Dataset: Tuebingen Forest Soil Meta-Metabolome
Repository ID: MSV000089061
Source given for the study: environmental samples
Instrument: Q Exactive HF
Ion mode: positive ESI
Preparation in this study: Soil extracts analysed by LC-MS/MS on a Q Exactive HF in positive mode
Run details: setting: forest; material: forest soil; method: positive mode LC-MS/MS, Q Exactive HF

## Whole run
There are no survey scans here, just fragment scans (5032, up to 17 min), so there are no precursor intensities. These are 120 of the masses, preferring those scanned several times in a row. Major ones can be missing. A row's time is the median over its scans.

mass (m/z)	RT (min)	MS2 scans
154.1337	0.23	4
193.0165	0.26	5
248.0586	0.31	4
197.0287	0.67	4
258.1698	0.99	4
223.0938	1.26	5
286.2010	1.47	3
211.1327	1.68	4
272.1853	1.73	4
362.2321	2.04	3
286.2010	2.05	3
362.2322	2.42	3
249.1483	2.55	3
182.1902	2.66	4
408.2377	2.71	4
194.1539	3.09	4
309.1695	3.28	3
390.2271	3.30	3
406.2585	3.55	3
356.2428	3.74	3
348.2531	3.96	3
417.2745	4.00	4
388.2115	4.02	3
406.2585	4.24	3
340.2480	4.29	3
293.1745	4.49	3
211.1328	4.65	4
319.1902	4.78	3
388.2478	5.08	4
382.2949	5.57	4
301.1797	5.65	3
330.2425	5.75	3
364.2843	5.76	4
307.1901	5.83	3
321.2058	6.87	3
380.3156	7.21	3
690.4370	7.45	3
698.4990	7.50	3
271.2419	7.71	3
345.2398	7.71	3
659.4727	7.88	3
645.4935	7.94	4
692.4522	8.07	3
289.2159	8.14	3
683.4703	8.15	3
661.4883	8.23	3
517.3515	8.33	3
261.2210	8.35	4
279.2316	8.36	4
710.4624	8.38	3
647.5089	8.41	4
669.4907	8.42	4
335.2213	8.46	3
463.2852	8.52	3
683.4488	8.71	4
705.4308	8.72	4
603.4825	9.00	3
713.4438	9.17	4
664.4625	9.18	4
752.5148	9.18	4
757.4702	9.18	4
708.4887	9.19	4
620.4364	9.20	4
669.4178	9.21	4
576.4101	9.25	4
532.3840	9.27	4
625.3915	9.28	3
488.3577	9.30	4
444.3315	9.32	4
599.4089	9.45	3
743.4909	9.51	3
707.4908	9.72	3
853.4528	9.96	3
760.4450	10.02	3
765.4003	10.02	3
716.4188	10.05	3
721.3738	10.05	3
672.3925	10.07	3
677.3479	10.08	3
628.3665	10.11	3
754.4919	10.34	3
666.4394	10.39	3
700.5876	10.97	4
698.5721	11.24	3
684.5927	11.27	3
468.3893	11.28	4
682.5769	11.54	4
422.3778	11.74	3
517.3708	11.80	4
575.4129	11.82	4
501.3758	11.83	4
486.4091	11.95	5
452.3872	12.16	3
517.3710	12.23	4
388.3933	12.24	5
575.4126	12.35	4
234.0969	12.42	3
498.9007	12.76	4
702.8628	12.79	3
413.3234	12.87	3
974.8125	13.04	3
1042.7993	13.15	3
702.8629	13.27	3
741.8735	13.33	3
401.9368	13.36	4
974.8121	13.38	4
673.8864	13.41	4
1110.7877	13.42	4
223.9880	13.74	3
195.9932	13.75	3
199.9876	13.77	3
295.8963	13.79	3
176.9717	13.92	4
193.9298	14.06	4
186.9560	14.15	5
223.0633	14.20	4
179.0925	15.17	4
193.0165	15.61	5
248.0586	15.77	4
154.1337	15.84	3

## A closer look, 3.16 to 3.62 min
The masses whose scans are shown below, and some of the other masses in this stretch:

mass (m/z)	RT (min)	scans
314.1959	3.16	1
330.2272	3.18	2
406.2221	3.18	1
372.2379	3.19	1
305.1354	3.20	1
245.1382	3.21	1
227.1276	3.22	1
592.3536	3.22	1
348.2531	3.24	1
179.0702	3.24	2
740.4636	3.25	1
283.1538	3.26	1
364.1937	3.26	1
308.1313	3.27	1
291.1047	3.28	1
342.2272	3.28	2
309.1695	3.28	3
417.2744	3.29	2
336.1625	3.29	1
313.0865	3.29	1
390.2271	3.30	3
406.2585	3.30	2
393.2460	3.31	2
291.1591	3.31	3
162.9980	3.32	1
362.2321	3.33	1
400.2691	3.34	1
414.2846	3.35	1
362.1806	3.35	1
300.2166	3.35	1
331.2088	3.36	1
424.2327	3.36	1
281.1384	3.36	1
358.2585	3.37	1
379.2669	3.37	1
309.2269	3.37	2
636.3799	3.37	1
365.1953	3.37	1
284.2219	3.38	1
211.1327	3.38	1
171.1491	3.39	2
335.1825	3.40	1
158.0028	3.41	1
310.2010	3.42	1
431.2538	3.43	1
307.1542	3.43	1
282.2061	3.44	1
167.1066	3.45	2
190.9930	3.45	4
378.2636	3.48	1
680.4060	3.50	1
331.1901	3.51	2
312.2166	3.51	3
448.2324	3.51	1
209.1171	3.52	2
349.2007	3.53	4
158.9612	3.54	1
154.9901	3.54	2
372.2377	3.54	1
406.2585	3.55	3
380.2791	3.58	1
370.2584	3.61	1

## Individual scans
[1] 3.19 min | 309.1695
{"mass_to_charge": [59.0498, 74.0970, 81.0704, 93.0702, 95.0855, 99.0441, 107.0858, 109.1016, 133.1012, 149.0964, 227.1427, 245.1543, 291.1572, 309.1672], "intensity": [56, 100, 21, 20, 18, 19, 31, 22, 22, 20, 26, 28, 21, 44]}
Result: Ion C17H25O5+, likely [M+H]+ of C17H24O5; structure open. (p = 0.81).
Peak assignments: 309.1672 C17H25O5+ (precursor) | 245.1543 C16H21O2+ | 227.1427 C16H19O+ | 109.1016 C8H13+ | 107.0858 C8H11+ | 99.0441 C5H7O2+ | 95.0855 C7H11+ | 93.0702 C7H9+ | 81.0704 C6H9+ | 59.0498 C3H7O+

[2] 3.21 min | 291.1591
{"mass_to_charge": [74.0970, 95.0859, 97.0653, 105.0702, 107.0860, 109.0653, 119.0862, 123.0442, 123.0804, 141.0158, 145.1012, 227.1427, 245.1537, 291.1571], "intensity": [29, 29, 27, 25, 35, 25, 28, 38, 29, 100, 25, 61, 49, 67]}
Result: Neutral losses: CH2O2 to 245.1537, CH2O2 + H2O to 227.1427. Fragments with one fitting formula: 123.0804 C8H11O+, 123.0442 C7H7O2+, 119.0862 C9H11+, 109.0653 C7H9O+, 107.0860 C8H11+, 105.0702 C8H9+, 97.0653 C6H9O+, 95.0859 C7H11+, 74.0970 C4H12N+. No formula scored well. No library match.

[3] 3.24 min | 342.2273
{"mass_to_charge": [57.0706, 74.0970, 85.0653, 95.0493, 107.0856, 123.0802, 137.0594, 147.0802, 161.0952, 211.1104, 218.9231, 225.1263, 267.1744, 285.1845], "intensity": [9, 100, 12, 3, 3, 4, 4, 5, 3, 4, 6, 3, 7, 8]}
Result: Tentative composition C18H32NO5+. (p = 0.79).
Peak assignments: 123.0802 C8H11O+ | 85.0653 C5H9O+ | 57.0706 C4H9+

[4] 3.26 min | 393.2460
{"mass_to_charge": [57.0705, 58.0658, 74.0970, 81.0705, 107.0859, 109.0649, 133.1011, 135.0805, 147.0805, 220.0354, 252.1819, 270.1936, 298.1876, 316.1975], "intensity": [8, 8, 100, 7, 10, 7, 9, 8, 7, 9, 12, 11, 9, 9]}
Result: The ion is C22H34NO5+. What was isolated is the M+1 isotope of that ion. (p = 0.96)

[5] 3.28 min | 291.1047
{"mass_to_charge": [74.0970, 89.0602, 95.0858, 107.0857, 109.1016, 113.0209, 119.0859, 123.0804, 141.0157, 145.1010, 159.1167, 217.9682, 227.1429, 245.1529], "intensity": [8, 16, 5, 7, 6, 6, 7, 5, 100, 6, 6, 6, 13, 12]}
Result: Fragments with one fitting formula: 123.0804 C8H11O+, 119.0859 C9H11+, 109.1016 C8H13+, 107.0857 C8H11+, 95.0858 C7H11+, 89.0602 C4H9O2+. Candidate ion formulas, none certain: C10H20NaO8+, score 0.19. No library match.

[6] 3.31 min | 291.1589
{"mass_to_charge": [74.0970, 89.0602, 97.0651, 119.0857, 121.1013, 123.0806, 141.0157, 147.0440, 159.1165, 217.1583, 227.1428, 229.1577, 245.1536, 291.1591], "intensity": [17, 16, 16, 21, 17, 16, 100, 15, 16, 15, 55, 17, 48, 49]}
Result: The ion is C17H23O4+. (p = 0.98).
Peak assignments: 291.1591 C17H23O4+ (precursor) | 245.1536 C16H21O2+ | 227.1428 C16H19O+ | 217.1583 C15H21O+ | 147.0440 C9H7O2+ | 123.0806 C8H11O+ | 119.0857 C9H11+ | 97.0651 C6H9O+

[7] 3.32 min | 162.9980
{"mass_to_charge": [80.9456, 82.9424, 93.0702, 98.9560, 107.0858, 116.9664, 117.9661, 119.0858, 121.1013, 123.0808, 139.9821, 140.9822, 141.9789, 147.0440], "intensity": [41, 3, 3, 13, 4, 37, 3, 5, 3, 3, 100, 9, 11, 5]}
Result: Likely inorganic or metal-containing ion. (p = 0.80)

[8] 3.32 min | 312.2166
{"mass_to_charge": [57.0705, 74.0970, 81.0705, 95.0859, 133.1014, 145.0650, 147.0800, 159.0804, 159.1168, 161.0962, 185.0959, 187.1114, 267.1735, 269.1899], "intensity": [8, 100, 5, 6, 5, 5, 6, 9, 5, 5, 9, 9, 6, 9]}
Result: Tentative composition C17H30NO4+. (p = 0.77).
Peak assignments: 161.0962 C11H13O+ | 159.0804 C11H11O+ | 145.0650 C10H9O+ | 95.0859 C7H11+ | 81.0705 C6H9+ | 57.0705 C4H9+

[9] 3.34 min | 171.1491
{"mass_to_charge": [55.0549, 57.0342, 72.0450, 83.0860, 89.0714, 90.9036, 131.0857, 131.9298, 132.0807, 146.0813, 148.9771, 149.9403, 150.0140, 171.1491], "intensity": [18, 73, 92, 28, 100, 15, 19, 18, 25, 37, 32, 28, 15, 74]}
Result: Ion C9H19N2O+, likely [M+H]+ of C9H18N2O; structure open. (p = 0.81).
Peak assignments: 171.1491 C9H19N2O+ (precursor) | 89.0714 C3H9N2O+ | 83.0860 C6H11+ | 72.0450 C3H6NO+ | 57.0342 C3H5O+ | 55.0549 C4H7+

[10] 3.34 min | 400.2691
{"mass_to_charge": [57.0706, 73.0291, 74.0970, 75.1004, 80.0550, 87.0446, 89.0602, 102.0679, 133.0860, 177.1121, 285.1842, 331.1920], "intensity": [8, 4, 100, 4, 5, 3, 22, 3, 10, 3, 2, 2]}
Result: Tentative composition C21H38NO6+. (p = 0.83).
Peak assignments: 73.0291 C3H5O2+ | 57.0706 C4H9+

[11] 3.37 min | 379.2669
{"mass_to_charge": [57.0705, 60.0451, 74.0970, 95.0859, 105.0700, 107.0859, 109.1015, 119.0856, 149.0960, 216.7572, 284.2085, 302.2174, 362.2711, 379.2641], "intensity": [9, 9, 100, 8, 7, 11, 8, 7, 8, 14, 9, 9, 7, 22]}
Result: Tentative composition C22H36NO4+. What was isolated is the M+1 isotope of that ion. (p = 0.58)

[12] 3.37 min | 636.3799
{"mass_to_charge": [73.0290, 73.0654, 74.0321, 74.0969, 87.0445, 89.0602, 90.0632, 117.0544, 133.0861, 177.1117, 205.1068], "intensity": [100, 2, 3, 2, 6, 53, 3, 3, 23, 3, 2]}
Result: Ion C27H58NO15+, likely [M+NH4]+ of C27H54O15; structure open. (p = 0.98). Likely class: Carboxylic acids and derivatives.
Peak assignments: 89.0602 C4H9O2+ | 87.0445 C4H7O2+ | 73.0290 C3H5O2+
Possible structures for C27H54O15 [M+NH4]+ (probability): O=C(O)CCOCCOCCOCCOCCOCCOCCOCCOCCOCCOCCOCCOCCO 16% | O=COCCOCCOCCOCCOCCOCCOCCOCCOCCOCCOCCOCCOCCO (in silico) 11% | COC(=O)COCCOCCOCCOCCOCCOCCOCCOCCOCCOCCOCCOCCO 7% | other 66%

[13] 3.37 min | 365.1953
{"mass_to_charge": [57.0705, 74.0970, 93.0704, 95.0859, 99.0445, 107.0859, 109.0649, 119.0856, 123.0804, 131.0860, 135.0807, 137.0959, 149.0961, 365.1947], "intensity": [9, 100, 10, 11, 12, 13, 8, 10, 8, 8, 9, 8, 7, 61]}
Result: Ion C20H29O6+, likely [M+H]+ of C20H28O6; structure open.

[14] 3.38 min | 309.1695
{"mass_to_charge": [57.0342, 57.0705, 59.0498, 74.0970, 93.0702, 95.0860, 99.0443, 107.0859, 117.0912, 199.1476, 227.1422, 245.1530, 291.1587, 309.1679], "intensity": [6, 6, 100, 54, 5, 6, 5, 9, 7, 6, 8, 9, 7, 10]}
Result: Ion C17H25O5+, likely [M+H]+ of C17H24O5; structure open. (p = 0.83).
Peak assignments: 309.1679 C17H25O5+ (precursor) | 291.1587 C17H23O4+ | 245.1530 C16H21O2+ | 199.1476 C15H19+ | 117.0912 C6H13O2+ | 107.0859 C8H11+ | 99.0443 C5H7O2+ | 95.0860 C7H11+ | 93.0702 C7H9+ | 59.0498 C3H7O+ | 57.0705 C4H9+ | 57.0342 C3H5O+

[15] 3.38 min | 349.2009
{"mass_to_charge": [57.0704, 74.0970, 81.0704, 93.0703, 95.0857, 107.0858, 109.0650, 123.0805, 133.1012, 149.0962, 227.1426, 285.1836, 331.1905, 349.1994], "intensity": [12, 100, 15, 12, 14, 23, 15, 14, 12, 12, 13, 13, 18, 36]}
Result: Ion C20H29O5+, likely [M+H]+ of C20H28O5; structure open. (p = 0.92).
Peak assignments: 349.1994 C20H29O5+ (precursor) | 331.1905 C20H27O4+ | 227.1426 C16H19O+ | 123.0805 C8H11O+ | 109.0650 C7H9O+ | 107.0858 C8H11+ | 95.0857 C7H11+ | 93.0703 C7H9+ | 81.0704 C6H9+ | 57.0704 C4H9+

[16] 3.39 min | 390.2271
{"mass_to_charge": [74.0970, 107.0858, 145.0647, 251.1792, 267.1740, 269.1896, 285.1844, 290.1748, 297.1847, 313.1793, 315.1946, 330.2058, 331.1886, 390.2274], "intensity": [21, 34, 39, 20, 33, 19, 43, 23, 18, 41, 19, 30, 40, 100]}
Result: Tentative composition C22H32NO5+. (p = 0.67).
Peak assignments: 390.2274 C22H32NO5+ (precursor) | 330.2058 C20H28NO3+ | 313.1793 C20H25O3+ | 297.1847 C20H25O2+ | 290.1748 C17H24NO3+ | 285.1844 C19H25O2+ | 269.1896 C19H25O+ | 267.1740 C19H23O+ | 251.1792 C19H23+ | 145.0647 C10H9O+ | 107.0858 C8H11+ | 74.0970 C4H12N+

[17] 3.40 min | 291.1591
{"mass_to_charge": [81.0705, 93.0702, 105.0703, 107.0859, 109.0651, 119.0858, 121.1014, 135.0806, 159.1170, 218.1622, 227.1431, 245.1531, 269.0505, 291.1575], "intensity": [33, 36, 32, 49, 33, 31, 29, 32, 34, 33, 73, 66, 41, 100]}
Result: Neutral losses: CH2O2 to 245.1531, CH2O2 + H2O to 227.1431. Fragments with one fitting formula: 135.0806 C9H11O+, 119.0858 C9H11+, 109.0651 C7H9O+, 107.0859 C8H11+, 105.0703 C8H9+, 93.0702 C7H9+. No formula scored well. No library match.

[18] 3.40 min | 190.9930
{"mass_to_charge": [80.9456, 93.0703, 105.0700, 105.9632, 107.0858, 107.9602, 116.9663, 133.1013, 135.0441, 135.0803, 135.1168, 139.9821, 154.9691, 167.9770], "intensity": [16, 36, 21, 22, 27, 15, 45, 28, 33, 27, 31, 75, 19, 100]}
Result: Likely inorganic or metal-containing ion. A better scan would help confirm this. (p = 0.78)

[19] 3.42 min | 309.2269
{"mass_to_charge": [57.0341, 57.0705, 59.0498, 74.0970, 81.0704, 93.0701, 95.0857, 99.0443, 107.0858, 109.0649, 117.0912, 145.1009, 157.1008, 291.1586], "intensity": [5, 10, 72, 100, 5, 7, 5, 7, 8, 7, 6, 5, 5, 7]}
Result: Tentative composition C15H33O6+. Some main peaks are unassigned, so the spectrum may be mixed.

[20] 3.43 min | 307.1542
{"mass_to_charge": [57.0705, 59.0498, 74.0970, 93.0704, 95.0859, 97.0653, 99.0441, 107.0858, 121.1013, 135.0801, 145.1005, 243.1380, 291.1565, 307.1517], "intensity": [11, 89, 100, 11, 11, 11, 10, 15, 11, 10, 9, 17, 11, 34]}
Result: Ion C17H23O5+, likely [M+H]+ of C17H22O5; structure open. (p = 0.71).
Peak assignments: 307.1517 C17H23O5+ (precursor) | 243.1380 C16H19O2+ | 135.0801 C9H11O+ | 107.0858 C8H11+ | 99.0441 C5H7O2+ | 97.0653 C6H9O+ | 95.0859 C7H11+ | 93.0704 C7H9+ | 59.0498 C3H7O+ | 57.0705 C4H9+
Possible structures for C17H22O5 [M+H]+ (probability): Tenulin, CC1CC2OC(=O)C3(C)C2C(OC3(C)O)C2(C)C(=O)C=CC12 11% | CC1CCC23C4C(=O)OC2(C1)OC1OC(=O)C4C1(C)C3(C)C 5% | CC1CCC2C(=C3CC3)C(=O)OC3OC4(C)CCC1C32OO4 4% | other 80%

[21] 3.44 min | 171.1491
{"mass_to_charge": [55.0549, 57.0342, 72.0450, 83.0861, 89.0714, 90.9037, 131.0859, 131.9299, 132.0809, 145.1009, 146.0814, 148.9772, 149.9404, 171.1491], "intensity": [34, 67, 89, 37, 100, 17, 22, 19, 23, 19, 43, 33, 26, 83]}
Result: Ion C9H19N2O+, likely [M+H]+ of C9H18N2O; structure open. (p = 0.80).
Peak assignments: 171.1491 C9H19N2O+ (precursor) | 89.0714 C3H9N2O+ | 83.0861 C6H11+ | 72.0450 C3H6NO+ | 57.0342 C3H5O+ | 55.0549 C4H7+

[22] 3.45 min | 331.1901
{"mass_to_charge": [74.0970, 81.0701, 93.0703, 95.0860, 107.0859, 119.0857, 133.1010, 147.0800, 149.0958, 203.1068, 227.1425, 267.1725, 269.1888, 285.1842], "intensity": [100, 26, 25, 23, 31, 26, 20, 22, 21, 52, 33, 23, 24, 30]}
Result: The ion is C20H27O4+. (p = 1.00).
Peak assignments: 227.1425 C16H19O+ | 203.1068 C13H15O2+ | 119.0857 C9H11+ | 107.0859 C8H11+ | 95.0860 C7H11+ | 93.0703 C7H9+ | 81.0701 C6H9+
Possible structures for C20H26O4 [M+H]+ (probability): 15-Hydroxy-7-oxodehydroabietic acid, CC(C)(O)c1ccc2c(c1)C(=O)CC1C(C)(C(=O)O)CCCC21C 20% | other 80%

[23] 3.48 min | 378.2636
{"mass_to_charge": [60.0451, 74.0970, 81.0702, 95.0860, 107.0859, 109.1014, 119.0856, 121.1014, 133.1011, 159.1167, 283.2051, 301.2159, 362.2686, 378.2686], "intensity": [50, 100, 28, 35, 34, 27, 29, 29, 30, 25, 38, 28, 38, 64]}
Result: Fragments with one fitting formula: 119.0856 C9H11+, 109.1014 C8H13+, 107.0859 C8H11+, 95.0860 C7H11+, 81.0702 C6H9+. No formula scored well. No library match.

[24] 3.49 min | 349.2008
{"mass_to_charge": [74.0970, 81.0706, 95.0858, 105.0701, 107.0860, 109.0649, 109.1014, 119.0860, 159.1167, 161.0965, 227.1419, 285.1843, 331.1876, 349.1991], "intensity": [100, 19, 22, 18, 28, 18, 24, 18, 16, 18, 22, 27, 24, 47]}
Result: Ion C20H29O5+, likely [M+H]+ of C20H28O5; structure open. (p = 0.73).
Peak assignments: 349.1991 C20H29O5+ (precursor) | 285.1843 C19H25O2+ | 161.0965 C11H13O+ | 119.0860 C9H11+ | 109.1014 C8H13+ | 109.0649 C7H9O+ | 107.0860 C8H11+ | 105.0701 C8H9+ | 95.0858 C7H11+ | 81.0706 C6H9+

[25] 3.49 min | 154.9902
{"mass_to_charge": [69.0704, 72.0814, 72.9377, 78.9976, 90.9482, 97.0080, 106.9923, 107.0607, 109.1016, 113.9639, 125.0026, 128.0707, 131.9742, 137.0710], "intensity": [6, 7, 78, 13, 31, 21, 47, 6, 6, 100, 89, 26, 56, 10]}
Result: Reads as iron adduct ion (FeC4H7N2O+). (p = 0.90)

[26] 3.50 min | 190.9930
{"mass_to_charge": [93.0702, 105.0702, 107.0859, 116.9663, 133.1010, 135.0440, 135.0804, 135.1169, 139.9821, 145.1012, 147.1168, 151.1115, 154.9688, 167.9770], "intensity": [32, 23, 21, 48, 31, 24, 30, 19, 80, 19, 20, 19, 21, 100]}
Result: Likely inorganic or metal-containing ion. A better scan would help confirm this. (p = 0.78)

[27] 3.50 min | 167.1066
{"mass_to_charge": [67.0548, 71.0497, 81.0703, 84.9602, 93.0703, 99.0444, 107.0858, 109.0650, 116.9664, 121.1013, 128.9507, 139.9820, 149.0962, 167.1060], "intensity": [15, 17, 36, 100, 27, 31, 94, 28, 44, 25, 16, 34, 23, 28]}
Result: Ion C10H15O2+, likely [M+H]+ of C10H14O2; structure open. (p = 0.97).
Peak assignments: 167.1060 C10H15O2+ (precursor) | 109.0650 C7H9O+ | 107.0858 C8H11+ | 99.0444 C5H7O2+ | 93.0703 C7H9+ | 81.0703 C6H9+ | 71.0497 C4H7O+ | 67.0548 C5H7+

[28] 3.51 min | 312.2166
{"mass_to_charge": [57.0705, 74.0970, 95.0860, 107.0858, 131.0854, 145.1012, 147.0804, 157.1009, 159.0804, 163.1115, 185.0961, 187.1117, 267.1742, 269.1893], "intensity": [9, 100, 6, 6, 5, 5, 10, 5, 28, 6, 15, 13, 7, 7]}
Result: Tentative composition C17H30NO4+. (p = 0.77).
Peak assignments: 163.1115 C11H15O+ | 159.0804 C11H11O+ | 107.0858 C8H11+ | 95.0860 C7H11+ | 57.0705 C4H9+

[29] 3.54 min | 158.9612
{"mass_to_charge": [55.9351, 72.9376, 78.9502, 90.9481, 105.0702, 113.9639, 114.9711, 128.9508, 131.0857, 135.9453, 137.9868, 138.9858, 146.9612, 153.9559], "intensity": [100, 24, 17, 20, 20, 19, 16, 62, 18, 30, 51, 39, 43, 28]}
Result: Likely inorganic or metal-containing ion. (p = 0.80)

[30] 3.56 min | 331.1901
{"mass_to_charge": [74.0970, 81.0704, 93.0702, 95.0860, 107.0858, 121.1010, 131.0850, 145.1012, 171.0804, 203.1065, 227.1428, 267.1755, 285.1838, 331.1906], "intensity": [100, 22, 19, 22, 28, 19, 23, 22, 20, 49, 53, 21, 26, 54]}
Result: The ion is C20H27O4+. (p = 1.00).
Peak assignments: 331.1906 C20H27O4+ (precursor) | 267.1755 C19H23O+ | 227.1428 C16H19O+ | 203.1065 C13H15O2+ | 171.0804 C12H11O+ | 107.0858 C8H11+ | 95.0860 C7H11+ | 93.0702 C7H9+ | 81.0704 C6H9+
Possible structures for C20H26O4 [M+H]+ (probability): 15-Hydroxy-7-oxodehydroabietic acid, CC(C)(O)c1ccc2c(c1)C(=O)CC1C(C)(C(=O)O)CCCC21C 20% | other 80%

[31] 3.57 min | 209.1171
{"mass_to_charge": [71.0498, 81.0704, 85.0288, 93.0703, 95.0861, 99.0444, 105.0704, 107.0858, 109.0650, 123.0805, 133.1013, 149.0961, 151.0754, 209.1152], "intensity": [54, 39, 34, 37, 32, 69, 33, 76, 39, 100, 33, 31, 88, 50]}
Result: The ion is C12H17O3+. (p = 0.99).
Peak assignments: 209.1152 C12H17O3+ (precursor) | 151.0754 C9H11O2+ | 123.0805 C8H11O+ | 109.0650 C7H9O+ | 107.0858 C8H11+ | 105.0704 C8H9+ | 99.0444 C5H7O2+ | 95.0861 C7H11+ | 93.0703 C7H9+ | 85.0288 C4H5O2+ | 81.0704 C6H9+ | 71.0498 C4H7O+

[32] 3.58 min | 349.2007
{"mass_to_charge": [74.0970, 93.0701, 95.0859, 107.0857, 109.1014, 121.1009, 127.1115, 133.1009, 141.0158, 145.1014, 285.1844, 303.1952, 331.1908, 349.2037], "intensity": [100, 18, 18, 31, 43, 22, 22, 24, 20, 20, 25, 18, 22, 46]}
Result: Ion C20H29O5+, likely [M+H]+ of C20H28O5; structure open. (p = 0.73).
Peak assignments: 349.2037 C20H29O5+ (precursor) | 331.1908 C20H27O4+ | 303.1952 C19H27O3+ | 285.1844 C19H25O2+ | 127.1115 C8H15O+ | 109.1014 C8H13+ | 107.0857 C8H11+ | 95.0859 C7H11+ | 93.0701 C7H9+

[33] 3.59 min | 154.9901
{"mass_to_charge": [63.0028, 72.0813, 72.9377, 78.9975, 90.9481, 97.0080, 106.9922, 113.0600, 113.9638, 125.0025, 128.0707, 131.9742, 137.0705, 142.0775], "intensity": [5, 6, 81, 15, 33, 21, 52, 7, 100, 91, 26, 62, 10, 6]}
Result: Reads as iron adduct ion (FeC4H7N2O+). (p = 0.90)

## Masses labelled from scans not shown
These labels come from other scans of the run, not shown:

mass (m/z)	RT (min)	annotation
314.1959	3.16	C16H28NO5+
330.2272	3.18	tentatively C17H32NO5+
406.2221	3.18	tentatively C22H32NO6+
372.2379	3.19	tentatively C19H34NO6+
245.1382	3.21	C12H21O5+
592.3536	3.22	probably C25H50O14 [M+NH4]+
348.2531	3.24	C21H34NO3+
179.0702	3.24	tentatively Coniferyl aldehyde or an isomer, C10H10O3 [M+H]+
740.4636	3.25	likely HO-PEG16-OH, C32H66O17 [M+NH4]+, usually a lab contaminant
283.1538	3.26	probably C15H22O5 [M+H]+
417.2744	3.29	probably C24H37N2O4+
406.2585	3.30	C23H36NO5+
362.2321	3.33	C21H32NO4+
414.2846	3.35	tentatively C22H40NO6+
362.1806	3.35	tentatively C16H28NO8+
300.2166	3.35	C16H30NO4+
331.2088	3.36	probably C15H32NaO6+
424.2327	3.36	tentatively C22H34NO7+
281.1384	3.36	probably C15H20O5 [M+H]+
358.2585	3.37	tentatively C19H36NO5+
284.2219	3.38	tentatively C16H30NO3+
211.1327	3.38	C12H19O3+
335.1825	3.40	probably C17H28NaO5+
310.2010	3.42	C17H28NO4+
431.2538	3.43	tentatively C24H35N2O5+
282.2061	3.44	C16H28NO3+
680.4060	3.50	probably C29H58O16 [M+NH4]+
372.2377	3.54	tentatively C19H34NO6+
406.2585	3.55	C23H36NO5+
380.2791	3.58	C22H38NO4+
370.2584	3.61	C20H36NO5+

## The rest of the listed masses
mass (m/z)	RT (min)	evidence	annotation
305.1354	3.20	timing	probably [M+Na]+ of the molecule that gives 283.1538 (C15H22O5)
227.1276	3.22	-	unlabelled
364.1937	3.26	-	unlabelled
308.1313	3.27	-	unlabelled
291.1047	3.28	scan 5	unlabelled
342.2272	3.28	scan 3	tentatively C18H32NO5+
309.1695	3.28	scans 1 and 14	probably C17H24O5 [M+H]+
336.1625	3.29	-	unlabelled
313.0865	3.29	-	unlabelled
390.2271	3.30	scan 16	tentatively C22H32NO5+
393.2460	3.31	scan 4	perhaps an isotope peak of C22H34NO5+
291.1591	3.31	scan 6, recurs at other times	C17H23O4+ (perhaps background, or a peak's tail)
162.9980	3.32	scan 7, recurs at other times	probably an inorganic or metal-containing ion (perhaps background, or a peak's tail)
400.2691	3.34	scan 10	tentatively C21H38NO6+
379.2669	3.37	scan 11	perhaps an isotope peak of C22H36NO4+
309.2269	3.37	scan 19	tentatively C15H33O6+ (the spectrum may be mixed)
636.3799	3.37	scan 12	probably C27H54O15 [M+NH4]+
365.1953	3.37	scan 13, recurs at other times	probably C20H28O6 [M+H]+ (perhaps background, or a peak's tail)
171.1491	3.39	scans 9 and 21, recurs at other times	probably C9H18N2O [M+H]+ (perhaps background, or a peak's tail)
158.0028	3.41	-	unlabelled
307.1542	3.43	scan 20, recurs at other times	probably C17H22O5 [M+H]+ (perhaps background, or a peak's tail)
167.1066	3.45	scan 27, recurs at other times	probably C10H14O2 [M+H]+ (perhaps background, or a peak's tail)
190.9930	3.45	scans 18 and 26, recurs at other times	probably an inorganic or metal-containing ion (perhaps background, or a peak's tail)
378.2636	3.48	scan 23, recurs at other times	unlabelled (perhaps background, or a peak's tail)
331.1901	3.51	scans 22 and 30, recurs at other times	C20H27O4+ (perhaps background, or a peak's tail)
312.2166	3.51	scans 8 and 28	tentatively C17H30NO4+
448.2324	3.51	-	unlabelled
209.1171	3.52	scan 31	C12H17O3+
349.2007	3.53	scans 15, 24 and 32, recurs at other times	probably C20H28O5 [M+H]+ (perhaps background, or a peak's tail)
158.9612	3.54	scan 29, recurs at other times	probably an inorganic or metal-containing ion (perhaps background, or a peak's tail)
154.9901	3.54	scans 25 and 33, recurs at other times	probably an iron adduct ion (perhaps background, or a peak's tail)

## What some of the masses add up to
- At 3.26 min, 2 masses probably come from one molecule, C15H22O5: 283.1538 [M+H]+ and 305.1354 [M+Na]+.